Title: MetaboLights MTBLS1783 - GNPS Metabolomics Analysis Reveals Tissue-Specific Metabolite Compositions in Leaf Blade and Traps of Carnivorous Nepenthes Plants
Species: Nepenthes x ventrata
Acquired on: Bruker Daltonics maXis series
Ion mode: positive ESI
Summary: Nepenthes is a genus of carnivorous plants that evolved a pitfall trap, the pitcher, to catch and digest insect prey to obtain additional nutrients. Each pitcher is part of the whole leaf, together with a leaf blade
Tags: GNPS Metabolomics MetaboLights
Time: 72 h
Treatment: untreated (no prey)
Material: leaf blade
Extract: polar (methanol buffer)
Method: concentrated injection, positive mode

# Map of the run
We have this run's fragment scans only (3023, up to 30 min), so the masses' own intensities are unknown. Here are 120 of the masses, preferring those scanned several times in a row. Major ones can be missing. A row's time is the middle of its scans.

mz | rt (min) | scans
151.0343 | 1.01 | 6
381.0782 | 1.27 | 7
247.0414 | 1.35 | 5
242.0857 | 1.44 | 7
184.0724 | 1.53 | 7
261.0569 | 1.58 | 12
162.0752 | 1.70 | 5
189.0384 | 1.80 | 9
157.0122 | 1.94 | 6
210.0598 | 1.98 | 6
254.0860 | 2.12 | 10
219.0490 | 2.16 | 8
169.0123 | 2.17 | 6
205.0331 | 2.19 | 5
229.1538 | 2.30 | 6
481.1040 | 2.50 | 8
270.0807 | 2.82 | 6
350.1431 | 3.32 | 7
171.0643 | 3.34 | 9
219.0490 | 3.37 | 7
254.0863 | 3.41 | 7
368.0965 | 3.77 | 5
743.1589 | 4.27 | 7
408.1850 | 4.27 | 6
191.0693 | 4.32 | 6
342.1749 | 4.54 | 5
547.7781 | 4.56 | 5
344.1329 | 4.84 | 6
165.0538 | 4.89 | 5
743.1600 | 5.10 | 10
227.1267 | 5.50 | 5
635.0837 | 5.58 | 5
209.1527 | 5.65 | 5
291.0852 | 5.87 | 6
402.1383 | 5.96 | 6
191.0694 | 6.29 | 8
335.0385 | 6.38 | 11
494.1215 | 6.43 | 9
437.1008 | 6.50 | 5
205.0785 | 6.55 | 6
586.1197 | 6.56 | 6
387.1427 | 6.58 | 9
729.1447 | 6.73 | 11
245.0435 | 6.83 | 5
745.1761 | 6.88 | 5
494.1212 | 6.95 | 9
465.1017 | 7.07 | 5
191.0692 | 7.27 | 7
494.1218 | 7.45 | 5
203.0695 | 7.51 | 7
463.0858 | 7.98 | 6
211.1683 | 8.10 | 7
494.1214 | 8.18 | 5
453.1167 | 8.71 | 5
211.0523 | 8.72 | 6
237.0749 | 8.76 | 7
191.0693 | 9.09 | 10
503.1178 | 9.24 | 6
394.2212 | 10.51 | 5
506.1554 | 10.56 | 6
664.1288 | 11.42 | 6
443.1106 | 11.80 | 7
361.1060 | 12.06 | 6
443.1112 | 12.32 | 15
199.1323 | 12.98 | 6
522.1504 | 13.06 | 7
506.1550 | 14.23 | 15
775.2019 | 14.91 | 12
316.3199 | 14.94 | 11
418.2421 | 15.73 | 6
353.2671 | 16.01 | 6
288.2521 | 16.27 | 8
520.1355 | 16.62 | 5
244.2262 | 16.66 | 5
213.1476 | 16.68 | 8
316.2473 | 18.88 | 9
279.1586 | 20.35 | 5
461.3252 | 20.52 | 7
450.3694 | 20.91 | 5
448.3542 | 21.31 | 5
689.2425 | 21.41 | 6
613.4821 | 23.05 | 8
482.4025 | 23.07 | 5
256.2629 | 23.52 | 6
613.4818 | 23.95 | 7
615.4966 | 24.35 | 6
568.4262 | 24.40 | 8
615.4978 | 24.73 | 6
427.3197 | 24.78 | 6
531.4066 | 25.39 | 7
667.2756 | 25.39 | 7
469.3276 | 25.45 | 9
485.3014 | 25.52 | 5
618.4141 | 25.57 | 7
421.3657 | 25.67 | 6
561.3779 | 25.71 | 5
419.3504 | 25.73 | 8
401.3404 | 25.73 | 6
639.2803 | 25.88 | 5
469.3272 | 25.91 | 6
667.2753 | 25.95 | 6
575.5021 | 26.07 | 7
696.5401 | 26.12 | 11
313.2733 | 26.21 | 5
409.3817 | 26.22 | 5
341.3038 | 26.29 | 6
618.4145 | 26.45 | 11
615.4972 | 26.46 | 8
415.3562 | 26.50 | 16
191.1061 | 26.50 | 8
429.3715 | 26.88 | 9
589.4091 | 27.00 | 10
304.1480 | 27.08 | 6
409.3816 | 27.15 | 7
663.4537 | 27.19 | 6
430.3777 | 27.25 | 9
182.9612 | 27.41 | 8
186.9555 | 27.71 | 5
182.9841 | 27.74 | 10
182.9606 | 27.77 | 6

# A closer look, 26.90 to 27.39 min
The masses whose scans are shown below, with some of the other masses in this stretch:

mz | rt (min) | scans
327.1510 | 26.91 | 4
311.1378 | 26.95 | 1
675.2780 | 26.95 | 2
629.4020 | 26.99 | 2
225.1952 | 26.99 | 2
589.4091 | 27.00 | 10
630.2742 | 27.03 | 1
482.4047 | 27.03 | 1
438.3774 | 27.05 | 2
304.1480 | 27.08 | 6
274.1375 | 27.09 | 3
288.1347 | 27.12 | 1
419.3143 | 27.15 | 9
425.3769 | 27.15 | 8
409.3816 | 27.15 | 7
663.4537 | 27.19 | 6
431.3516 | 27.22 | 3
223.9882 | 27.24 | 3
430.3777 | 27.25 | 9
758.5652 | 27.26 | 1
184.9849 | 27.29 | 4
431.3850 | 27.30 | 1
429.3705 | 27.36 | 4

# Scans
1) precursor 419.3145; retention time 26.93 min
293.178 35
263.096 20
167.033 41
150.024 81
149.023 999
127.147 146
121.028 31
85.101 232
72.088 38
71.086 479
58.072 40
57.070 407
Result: [M+H]+ of C26H42O4. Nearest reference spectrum Diisononyl phthalate, CC(C)CCCCCCOC(=O)c1ccccc1C(=O)OCCCCCCC(C)C; the fit is partial, so an isomer is as likely. Alternative with the same formula: Maxacalcitol (C=C1C(=CC=C2CCCC3(C)C2CCC3C(C)OCCC(C)(C)O)CC(O)CC1O). Belongs to Benzene and substituted derivatives.
Annotated peaks:
57.070: C4H9+
71.086: C5H11+
85.101: C6H13+
121.028: C7H5O2+
149.023: C8H5O3+

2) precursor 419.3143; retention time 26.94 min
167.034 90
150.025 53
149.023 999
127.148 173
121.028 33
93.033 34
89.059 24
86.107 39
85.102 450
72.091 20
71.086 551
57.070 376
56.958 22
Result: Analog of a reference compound (CC(CC(=O)OCC=CCO)C1CCC2C3CCC4CC(O)CCC4(C)C3CCC12C); mass difference -14.0157, -CH2. Formula C26H42O4, [M+H]+. Probably one CH2 fewer (demethylated form or lower homolog); the site is not known. The link is tentative.
Annotated peaks:
57.070: C4H9+
71.086: C5H11+
85.102: C6H13+
121.028: C7H5O2+
127.148: C9H19+
149.023: C8H5O3+
167.034: C8H7O4+

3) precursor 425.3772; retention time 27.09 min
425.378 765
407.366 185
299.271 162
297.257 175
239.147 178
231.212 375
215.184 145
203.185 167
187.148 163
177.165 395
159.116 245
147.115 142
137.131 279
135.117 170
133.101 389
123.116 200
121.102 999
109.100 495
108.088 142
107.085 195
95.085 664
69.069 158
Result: Composition C30H49O+; not identified further.
Annotated peaks:
95.085: C7H11+
107.085: C8H11+
109.100: C8H13+
121.102: C9H13+
123.116: C9H15+
133.101: C10H13+
135.117: C10H15+
159.116: C12H15+
187.148: C14H19+
297.257: C22H33+
407.366: C30H47+
425.378: C30H49O+ (precursor)

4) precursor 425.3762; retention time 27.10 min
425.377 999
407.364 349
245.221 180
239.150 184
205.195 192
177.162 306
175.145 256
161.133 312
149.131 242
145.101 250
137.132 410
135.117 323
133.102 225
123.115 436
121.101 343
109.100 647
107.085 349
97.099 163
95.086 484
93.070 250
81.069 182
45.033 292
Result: Composition C30H49O+; not identified further. Likely class: Prenol lipids.
Annotated peaks:
45.033: C2H5O+
81.069: C6H9+
93.070: C7H9+
95.086: C7H11+
107.085: C8H11+
109.100: C8H13+
121.101: C9H13+
133.102: C10H13+
135.117: C10H15+
137.132: C10H17+
145.101: C11H13+
149.131: C11H17+
205.195: C15H25+
425.377: C30H49O+ (precursor)
Possible structures (probability):
Lupenone, C=C(C)C1CCC2(C)CCC3(C)C(CCC4C5(C)CCC(=O)C(C)(C)C5CCC43C)C12 as [M+H]+: 0.10
Betulin, C=C(C)C1CCC2(CO)CCC3(C)C(CCC4C5(C)CCC(O)C(C)(C)C5CCC43C)C12 as [M+H-H2O]+: 0.03
none of these: 0.87

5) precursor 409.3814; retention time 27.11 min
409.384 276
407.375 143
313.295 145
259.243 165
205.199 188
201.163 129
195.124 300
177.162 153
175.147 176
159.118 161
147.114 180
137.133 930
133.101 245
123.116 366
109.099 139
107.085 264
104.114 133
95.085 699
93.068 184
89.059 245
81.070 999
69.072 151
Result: Composition C30H49+; not identified further.
Annotated peaks:
81.070: C6H9+
95.085: C7H11+
107.085: C8H11+
123.116: C9H15+
133.101: C10H13+
137.133: C10H17+
175.147: C13H19+
177.162: C13H21+
201.163: C15H21+
259.243: C19H31+
409.384: C30H49+ (precursor)

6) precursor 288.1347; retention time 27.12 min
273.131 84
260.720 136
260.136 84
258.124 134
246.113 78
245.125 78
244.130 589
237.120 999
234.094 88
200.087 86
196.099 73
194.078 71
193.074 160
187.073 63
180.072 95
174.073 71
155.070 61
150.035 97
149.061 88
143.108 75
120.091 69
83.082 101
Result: Neutral losses: CH2O to 258.124. Low-mass fragments fit 155.070 C8H11O3+. No formula scored well. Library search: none.

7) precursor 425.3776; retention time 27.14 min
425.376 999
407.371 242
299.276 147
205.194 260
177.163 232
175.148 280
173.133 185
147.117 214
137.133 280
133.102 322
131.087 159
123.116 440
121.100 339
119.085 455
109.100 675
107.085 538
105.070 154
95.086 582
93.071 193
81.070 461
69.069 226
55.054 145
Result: Composition C30H49O+; not identified further.
Annotated peaks:
55.054: C4H7+
69.069: C5H9+
81.070: C6H9+
95.086: C7H11+
105.070: C8H9+
107.085: C8H11+
109.100: C8H13+
119.085: C9H11+
121.100: C9H13+
123.116: C9H15+
133.102: C10H13+
137.133: C10H17+
147.117: C11H15+
175.148: C13H19+
177.163: C13H21+
205.194: C15H25+
425.376: C30H49O+ (precursor)

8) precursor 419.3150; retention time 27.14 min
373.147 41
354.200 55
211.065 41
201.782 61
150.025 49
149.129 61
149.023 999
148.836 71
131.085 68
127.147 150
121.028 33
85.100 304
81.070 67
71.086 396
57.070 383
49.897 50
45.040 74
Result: Tentative: Diisononyl phthalate (C26H42O4, [M+H]+), CC(C)CCCCCCOC(=O)c1ccccc1C(=O)OCCCCCCC(C)C, or a close isomer. Compound class: Benzenoids > Benzene and substituted derivatives.
Annotated peaks:
57.070: C4H9+
71.086: C5H11+
85.100: C6H13+
121.028: C7H5O2+
149.023: C8H5O3+

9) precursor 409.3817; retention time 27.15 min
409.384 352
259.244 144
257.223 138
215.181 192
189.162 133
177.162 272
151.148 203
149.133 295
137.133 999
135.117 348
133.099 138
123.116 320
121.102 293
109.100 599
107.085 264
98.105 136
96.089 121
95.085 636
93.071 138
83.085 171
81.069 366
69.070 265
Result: Composition C30H49+; not identified further.
Annotated peaks:
69.070: C5H9+
81.069: C6H9+
83.085: C6H11+
95.085: C7H11+
107.085: C8H11+
123.116: C9H15+
135.117: C10H15+
137.133: C10H17+
149.133: C11H17+
151.148: C11H19+
189.162: C14H21+
409.384: C30H49+ (precursor)

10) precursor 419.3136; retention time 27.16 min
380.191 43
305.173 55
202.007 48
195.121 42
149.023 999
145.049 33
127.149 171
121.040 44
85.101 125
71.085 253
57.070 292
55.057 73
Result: Composition C26H43O4+; not identified further. Likely class: Benzene and substituted derivatives.
Annotated peaks:
57.070: C4H9+
71.085: C5H11+
85.101: C6H13+
127.149: C9H19+
149.023: C8H5O3+
305.173: C18H25O4+

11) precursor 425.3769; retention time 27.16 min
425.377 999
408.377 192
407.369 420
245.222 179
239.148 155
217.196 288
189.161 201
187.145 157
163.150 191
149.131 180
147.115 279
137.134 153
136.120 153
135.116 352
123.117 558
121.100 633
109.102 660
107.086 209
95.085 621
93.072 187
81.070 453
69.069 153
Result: Composition C30H49O+; not identified further. Likely class: Prenol lipids.
Annotated peaks:
69.069: C5H9+
81.070: C6H9+
95.085: C7H11+
107.086: C8H11+
109.102: C8H13+
121.100: C9H13+
123.117: C9H15+
135.116: C10H15+
217.196: C16H25+
425.377: C30H49O+ (precursor)
Possible structures (probability):
Betulin, C=C(C)C1CCC2(CO)CCC3(C)C(CCC4C5(C)CCC(O)C(C)(C)C5CCC43C)C12 as [M+H-H2O]+: 0.11
Protopanaxadiol, CC(C)=CCCC(C)(O)C1CCC2(C)C1C(O)CC1C3(C)CCC(O)C(C)(C)C3CCC12C as [M+H-2H2O]+: 0.07
none of these: 0.82

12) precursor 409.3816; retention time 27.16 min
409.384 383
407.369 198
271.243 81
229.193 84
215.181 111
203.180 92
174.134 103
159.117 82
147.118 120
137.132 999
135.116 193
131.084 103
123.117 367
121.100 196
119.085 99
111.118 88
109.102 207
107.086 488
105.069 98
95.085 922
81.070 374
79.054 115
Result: Composition C30H49+; not identified further.
Annotated peaks:
79.054: C6H7+
81.070: C6H9+
95.085: C7H11+
105.069: C8H9+
107.086: C8H11+
109.102: C8H13+
119.085: C9H11+
123.117: C9H15+
135.116: C10H15+
137.132: C10H17+
159.117: C12H15+
229.193: C17H25+
271.243: C20H31+
409.384: C30H49+ (precursor)

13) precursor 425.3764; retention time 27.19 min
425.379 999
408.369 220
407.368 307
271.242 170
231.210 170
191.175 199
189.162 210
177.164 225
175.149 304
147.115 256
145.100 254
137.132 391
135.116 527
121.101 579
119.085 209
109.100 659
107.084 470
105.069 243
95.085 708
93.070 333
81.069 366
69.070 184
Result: Composition C30H49O+; not identified further.
Annotated peaks:
69.070: C5H9+
81.069: C6H9+
93.070: C7H9+
95.085: C7H11+
105.069: C8H9+
107.084: C8H11+
109.100: C8H13+
119.085: C9H11+
121.101: C9H13+
135.116: C10H15+
137.132: C10H17+
145.100: C11H13+
177.164: C13H21+
231.210: C17H27+
271.242: C20H31+
407.368: C30H47+
425.379: C30H49O+ (precursor)

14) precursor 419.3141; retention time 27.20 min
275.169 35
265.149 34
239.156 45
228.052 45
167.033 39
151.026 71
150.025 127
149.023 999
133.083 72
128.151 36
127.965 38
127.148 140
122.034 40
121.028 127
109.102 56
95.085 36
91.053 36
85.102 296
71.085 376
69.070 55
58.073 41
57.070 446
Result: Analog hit: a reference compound | CC(CC(=O)OCC=CCO)C1CCC2C3CCC4CC(O)CCC4(C)C3CCC12C | [M+H]+ | delta -14.0157 | -CH2. Ion C26H43O4+, neutral C26H42O4. The formula is firmer than the structure.
Annotated peaks:
57.070: C4H9+
71.085: C5H11+
85.102: C6H13+
121.028: C7H5O2+
127.148: C9H19+
149.023: C8H5O3+
167.033: C8H7O4+

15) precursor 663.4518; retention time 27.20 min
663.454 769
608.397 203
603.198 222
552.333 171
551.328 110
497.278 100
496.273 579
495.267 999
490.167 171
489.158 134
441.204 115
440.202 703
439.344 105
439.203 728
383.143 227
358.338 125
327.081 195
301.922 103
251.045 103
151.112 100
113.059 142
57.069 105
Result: C42H64O4P+; most likely C42H63O4P as [M+H]+. No structure assigned. Likely class: Organic phosphoric acids and derivatives.
Annotated peaks:
57.069: C4H9+
151.112: C10H15O+
251.045: C12H12O4P+
439.203: C26H32O4P+
495.267: C30H40O4P+
496.273: C30H41O4P+•
551.328: C34H48O4P+
552.333: C34H49O4P+•
608.397: C38H57O4P+•
663.454: C42H64O4P+ (precursor)
Possible structures for C42H63O4P [M+H]+ (probability):
Tris(2,4-di-tert-butylphenyl)phosphate, CC(C)(C)c1ccc(OP(=O)(Oc2ccc(C(C)(C)C)cc2C(C)(C)C)Oc2ccc(C(C)(C)C)cc2C(C)(C)C)c(C(C)(C)C)c1: 0.20
tris(2,6-ditert-butylphenyl) phosphate, CC(C)(C)c1cccc(C(C)(C)C)c1OP(=O)(Oc1c(C(C)(C)C)cccc1C(C)(C)C)Oc1c(C(C)(C)C)cccc1C(C)(C)C: 0.05
tris(2,3-ditert-butylphenyl) phosphate, CC(C)(C)c1cccc(OP(=O)(Oc2cccc(C(C)(C)C)c2C(C)(C)C)Oc2cccc(C(C)(C)C)c2C(C)(C)C)c1C(C)(C)C: 0.04
none of these: 0.71

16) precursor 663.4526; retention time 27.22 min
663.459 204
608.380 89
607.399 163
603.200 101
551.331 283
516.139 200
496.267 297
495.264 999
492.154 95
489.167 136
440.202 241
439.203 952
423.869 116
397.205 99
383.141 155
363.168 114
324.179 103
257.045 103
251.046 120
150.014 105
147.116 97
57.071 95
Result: [M+H]+ of C42H63O4P; a weak lead is Tris(2,4-di-tert-butylphenyl)phosphate, CC(C)(C)c1ccc(OP(=O)(Oc2ccc(C(C)(C)C)cc2C(C)(C)C)Oc2ccc(C(C)(C)C)cc2C(C)(C)C)c(C(C)(C)C)c1 or something close to it. Likely class: Organic phosphoric acids and derivatives.
Annotated peaks:
147.116: C11H15+
251.046: C12H12O4P+
383.141: C22H24O4P+
439.203: C26H32O4P+
495.264: C30H40O4P+
663.459: C42H64O4P+ (precursor)
Possible structures for C42H63O4P [M+H]+ (probability):
Tris(2,4-di-tert-butylphenyl)phosphate, CC(C)(C)c1ccc(OP(=O)(Oc2ccc(C(C)(C)C)cc2C(C)(C)C)Oc2ccc(C(C)(C)C)cc2C(C)(C)C)c(C(C)(C)C)c1: 0.31
tris(2,6-ditert-butylphenyl) phosphate, CC(C)(C)c1cccc(C(C)(C)C)c1OP(=O)(Oc1c(C(C)(C)C)cccc1C(C)(C)C)Oc1c(C(C)(C)C)cccc1C(C)(C)C: 0.06
tris(2,5-ditert-butylphenyl) phosphate, CC(C)(C)c1ccc(C(C)(C)C)c(OP(=O)(Oc2cc(C(C)(C)C)ccc2C(C)(C)C)Oc2cc(C(C)(C)C)ccc2C(C)(C)C)c1: 0.05
tris(2,3-ditert-butylphenyl) phosphate, CC(C)(C)c1cccc(OP(=O)(Oc2cccc(C(C)(C)C)c2C(C)(C)C)Oc2cccc(C(C)(C)C)c2C(C)(C)C)c1C(C)(C)C: 0.04
none of these: 0.54

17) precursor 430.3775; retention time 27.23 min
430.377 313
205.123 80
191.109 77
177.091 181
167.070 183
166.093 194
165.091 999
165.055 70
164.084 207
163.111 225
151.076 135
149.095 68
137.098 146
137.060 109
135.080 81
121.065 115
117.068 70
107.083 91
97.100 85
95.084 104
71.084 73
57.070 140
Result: Low-mass fragments fit 151.076 C9H11O2+, 121.065 C8H9O+, 57.070 C4H9+. No formula scored well. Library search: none.

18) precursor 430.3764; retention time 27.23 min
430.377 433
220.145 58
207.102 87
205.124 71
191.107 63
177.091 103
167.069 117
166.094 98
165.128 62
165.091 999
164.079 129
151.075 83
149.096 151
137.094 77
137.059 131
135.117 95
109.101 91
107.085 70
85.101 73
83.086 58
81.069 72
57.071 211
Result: Low-mass fragments fit 135.117 C10H15+, 109.101 C8H13+, 107.085 C8H11+, 85.101 C6H13+, 83.086 C6H11+, 81.069 C6H9+. No formula scored well. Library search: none.

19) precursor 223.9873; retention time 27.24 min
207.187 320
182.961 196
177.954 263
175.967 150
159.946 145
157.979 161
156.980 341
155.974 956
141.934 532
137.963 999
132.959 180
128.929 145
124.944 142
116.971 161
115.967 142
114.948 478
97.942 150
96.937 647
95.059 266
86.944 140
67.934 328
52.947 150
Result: Likely inorganic or metal-containing ion.

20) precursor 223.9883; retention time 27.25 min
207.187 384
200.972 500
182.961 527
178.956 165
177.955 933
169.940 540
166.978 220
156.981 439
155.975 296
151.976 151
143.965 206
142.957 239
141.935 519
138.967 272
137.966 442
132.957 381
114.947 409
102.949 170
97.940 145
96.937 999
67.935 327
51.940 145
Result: Likely inorganic or metal-containing ion.

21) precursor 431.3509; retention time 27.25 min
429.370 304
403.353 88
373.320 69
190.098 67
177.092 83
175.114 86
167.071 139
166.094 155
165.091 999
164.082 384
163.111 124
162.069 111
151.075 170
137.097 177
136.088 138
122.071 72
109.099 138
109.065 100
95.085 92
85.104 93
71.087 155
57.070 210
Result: Ion formula probably C28H47O3+.
Annotated peaks:
57.070: C4H9+
95.085: C7H11+
109.065: C7H9O+
136.088: C9H12O+•
151.075: C9H11O2+
163.111: C11H15O+
164.082: C10H12O2+•
165.091: C10H13O2+
177.092: C11H13O2+

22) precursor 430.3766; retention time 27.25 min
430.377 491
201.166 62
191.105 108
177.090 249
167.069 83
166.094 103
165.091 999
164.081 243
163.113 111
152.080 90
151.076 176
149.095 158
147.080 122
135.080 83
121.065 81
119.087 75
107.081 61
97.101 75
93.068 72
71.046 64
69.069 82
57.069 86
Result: Low-mass fragments fit 151.076 C9H11O2+, 121.065 C8H9O+, 107.081 C3H11N2O2+, 97.101 C7H13+, 57.069 C4H9+. No formula scored well. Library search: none.

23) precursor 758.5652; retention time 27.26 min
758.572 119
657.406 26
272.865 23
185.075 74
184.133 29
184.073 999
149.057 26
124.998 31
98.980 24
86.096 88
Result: Lipid: PC 34:2 (C42H80NO8P, [M+H]+). Sum composition; the individual chains are not resolved.
Annotated peaks:
86.096: C5H12N+
184.073: C5H15NO4P+
758.572: C42H81NO8P+ (precursor)

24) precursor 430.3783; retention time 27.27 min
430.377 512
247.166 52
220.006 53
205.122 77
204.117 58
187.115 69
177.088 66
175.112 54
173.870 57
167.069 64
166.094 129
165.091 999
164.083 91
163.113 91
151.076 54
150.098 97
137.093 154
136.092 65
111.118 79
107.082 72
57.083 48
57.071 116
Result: Low-mass fragments fit 151.076 C9H11O2+, 57.071 C4H9+. No formula scored well. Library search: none.

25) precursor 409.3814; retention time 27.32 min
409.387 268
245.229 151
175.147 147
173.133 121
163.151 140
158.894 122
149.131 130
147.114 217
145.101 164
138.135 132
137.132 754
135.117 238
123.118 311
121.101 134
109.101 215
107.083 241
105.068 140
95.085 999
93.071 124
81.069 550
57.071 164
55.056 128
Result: Composition C30H49+; not identified further. This scan alone may not settle the call.
Annotated peaks:
57.071: C4H9+
81.069: C6H9+
95.085: C7H11+
109.101: C8H13+
121.101: C9H13+
135.117: C10H15+
137.132: C10H17+
145.101: C11H13+
409.387: C30H49+ (precursor)

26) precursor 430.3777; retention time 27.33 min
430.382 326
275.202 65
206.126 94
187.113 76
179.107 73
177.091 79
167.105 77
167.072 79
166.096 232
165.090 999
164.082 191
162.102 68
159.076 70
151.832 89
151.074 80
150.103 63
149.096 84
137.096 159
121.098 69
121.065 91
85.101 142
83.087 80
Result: Low-mass fragments fit 162.102 C9H12N3+, 159.076 C6H11N2O3+, 137.096 C9H13O+, 121.065 C8H9O+, 85.101 C6H13+. Formula candidates: C27H48N3O+, score 0.26. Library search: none.

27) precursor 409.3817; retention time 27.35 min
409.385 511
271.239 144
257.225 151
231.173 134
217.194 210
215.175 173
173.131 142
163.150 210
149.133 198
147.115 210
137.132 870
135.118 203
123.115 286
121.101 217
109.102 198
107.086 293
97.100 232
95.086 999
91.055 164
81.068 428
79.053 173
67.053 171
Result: Low-mass fragments fit 173.131 C13H17+, 149.133 C11H17+, 137.132 C10H17+, 121.101 C9H13+, 97.100 C7H13+, 95.086 C7H11+, 91.055 C7H7+, 67.053 C5H7+. Possible markers: 91.055 (benzyl or tropylium). No formula scored well. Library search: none.

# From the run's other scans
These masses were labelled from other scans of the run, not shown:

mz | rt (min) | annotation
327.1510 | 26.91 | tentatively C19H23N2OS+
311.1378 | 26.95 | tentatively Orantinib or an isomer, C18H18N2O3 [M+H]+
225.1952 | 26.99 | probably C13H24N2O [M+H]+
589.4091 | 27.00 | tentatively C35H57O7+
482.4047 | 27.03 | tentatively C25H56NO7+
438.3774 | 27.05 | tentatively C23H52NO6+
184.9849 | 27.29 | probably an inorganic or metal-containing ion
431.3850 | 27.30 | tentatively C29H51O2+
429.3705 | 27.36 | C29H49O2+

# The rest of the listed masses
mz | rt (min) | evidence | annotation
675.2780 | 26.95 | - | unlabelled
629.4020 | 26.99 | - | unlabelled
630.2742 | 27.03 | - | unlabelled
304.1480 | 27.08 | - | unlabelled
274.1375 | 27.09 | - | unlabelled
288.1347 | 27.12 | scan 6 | unlabelled
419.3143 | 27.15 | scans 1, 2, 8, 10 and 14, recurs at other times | tentatively Diisononyl phthalate or an isomer, C26H42O4 [M+H]+, usually a lab contaminant (perhaps background, or a peak's tail)
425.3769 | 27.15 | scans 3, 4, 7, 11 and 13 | C30H49O+
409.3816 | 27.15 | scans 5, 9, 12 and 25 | C30H49+
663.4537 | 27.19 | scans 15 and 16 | tentatively Tris(2,4-di-tert-butylphenyl)phosphate or an isomer, C42H63O4P [M+H]+, usually a lab contaminant
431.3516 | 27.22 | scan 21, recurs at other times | tentatively C28H47O3+ (perhaps background, or a peak's tail)
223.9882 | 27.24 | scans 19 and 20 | probably an inorganic or metal-containing ion
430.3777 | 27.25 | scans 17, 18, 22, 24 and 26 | unlabelled
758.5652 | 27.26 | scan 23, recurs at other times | PC 34:2, C42H80NO8P [M+H]+ (perhaps background, or a peak's tail)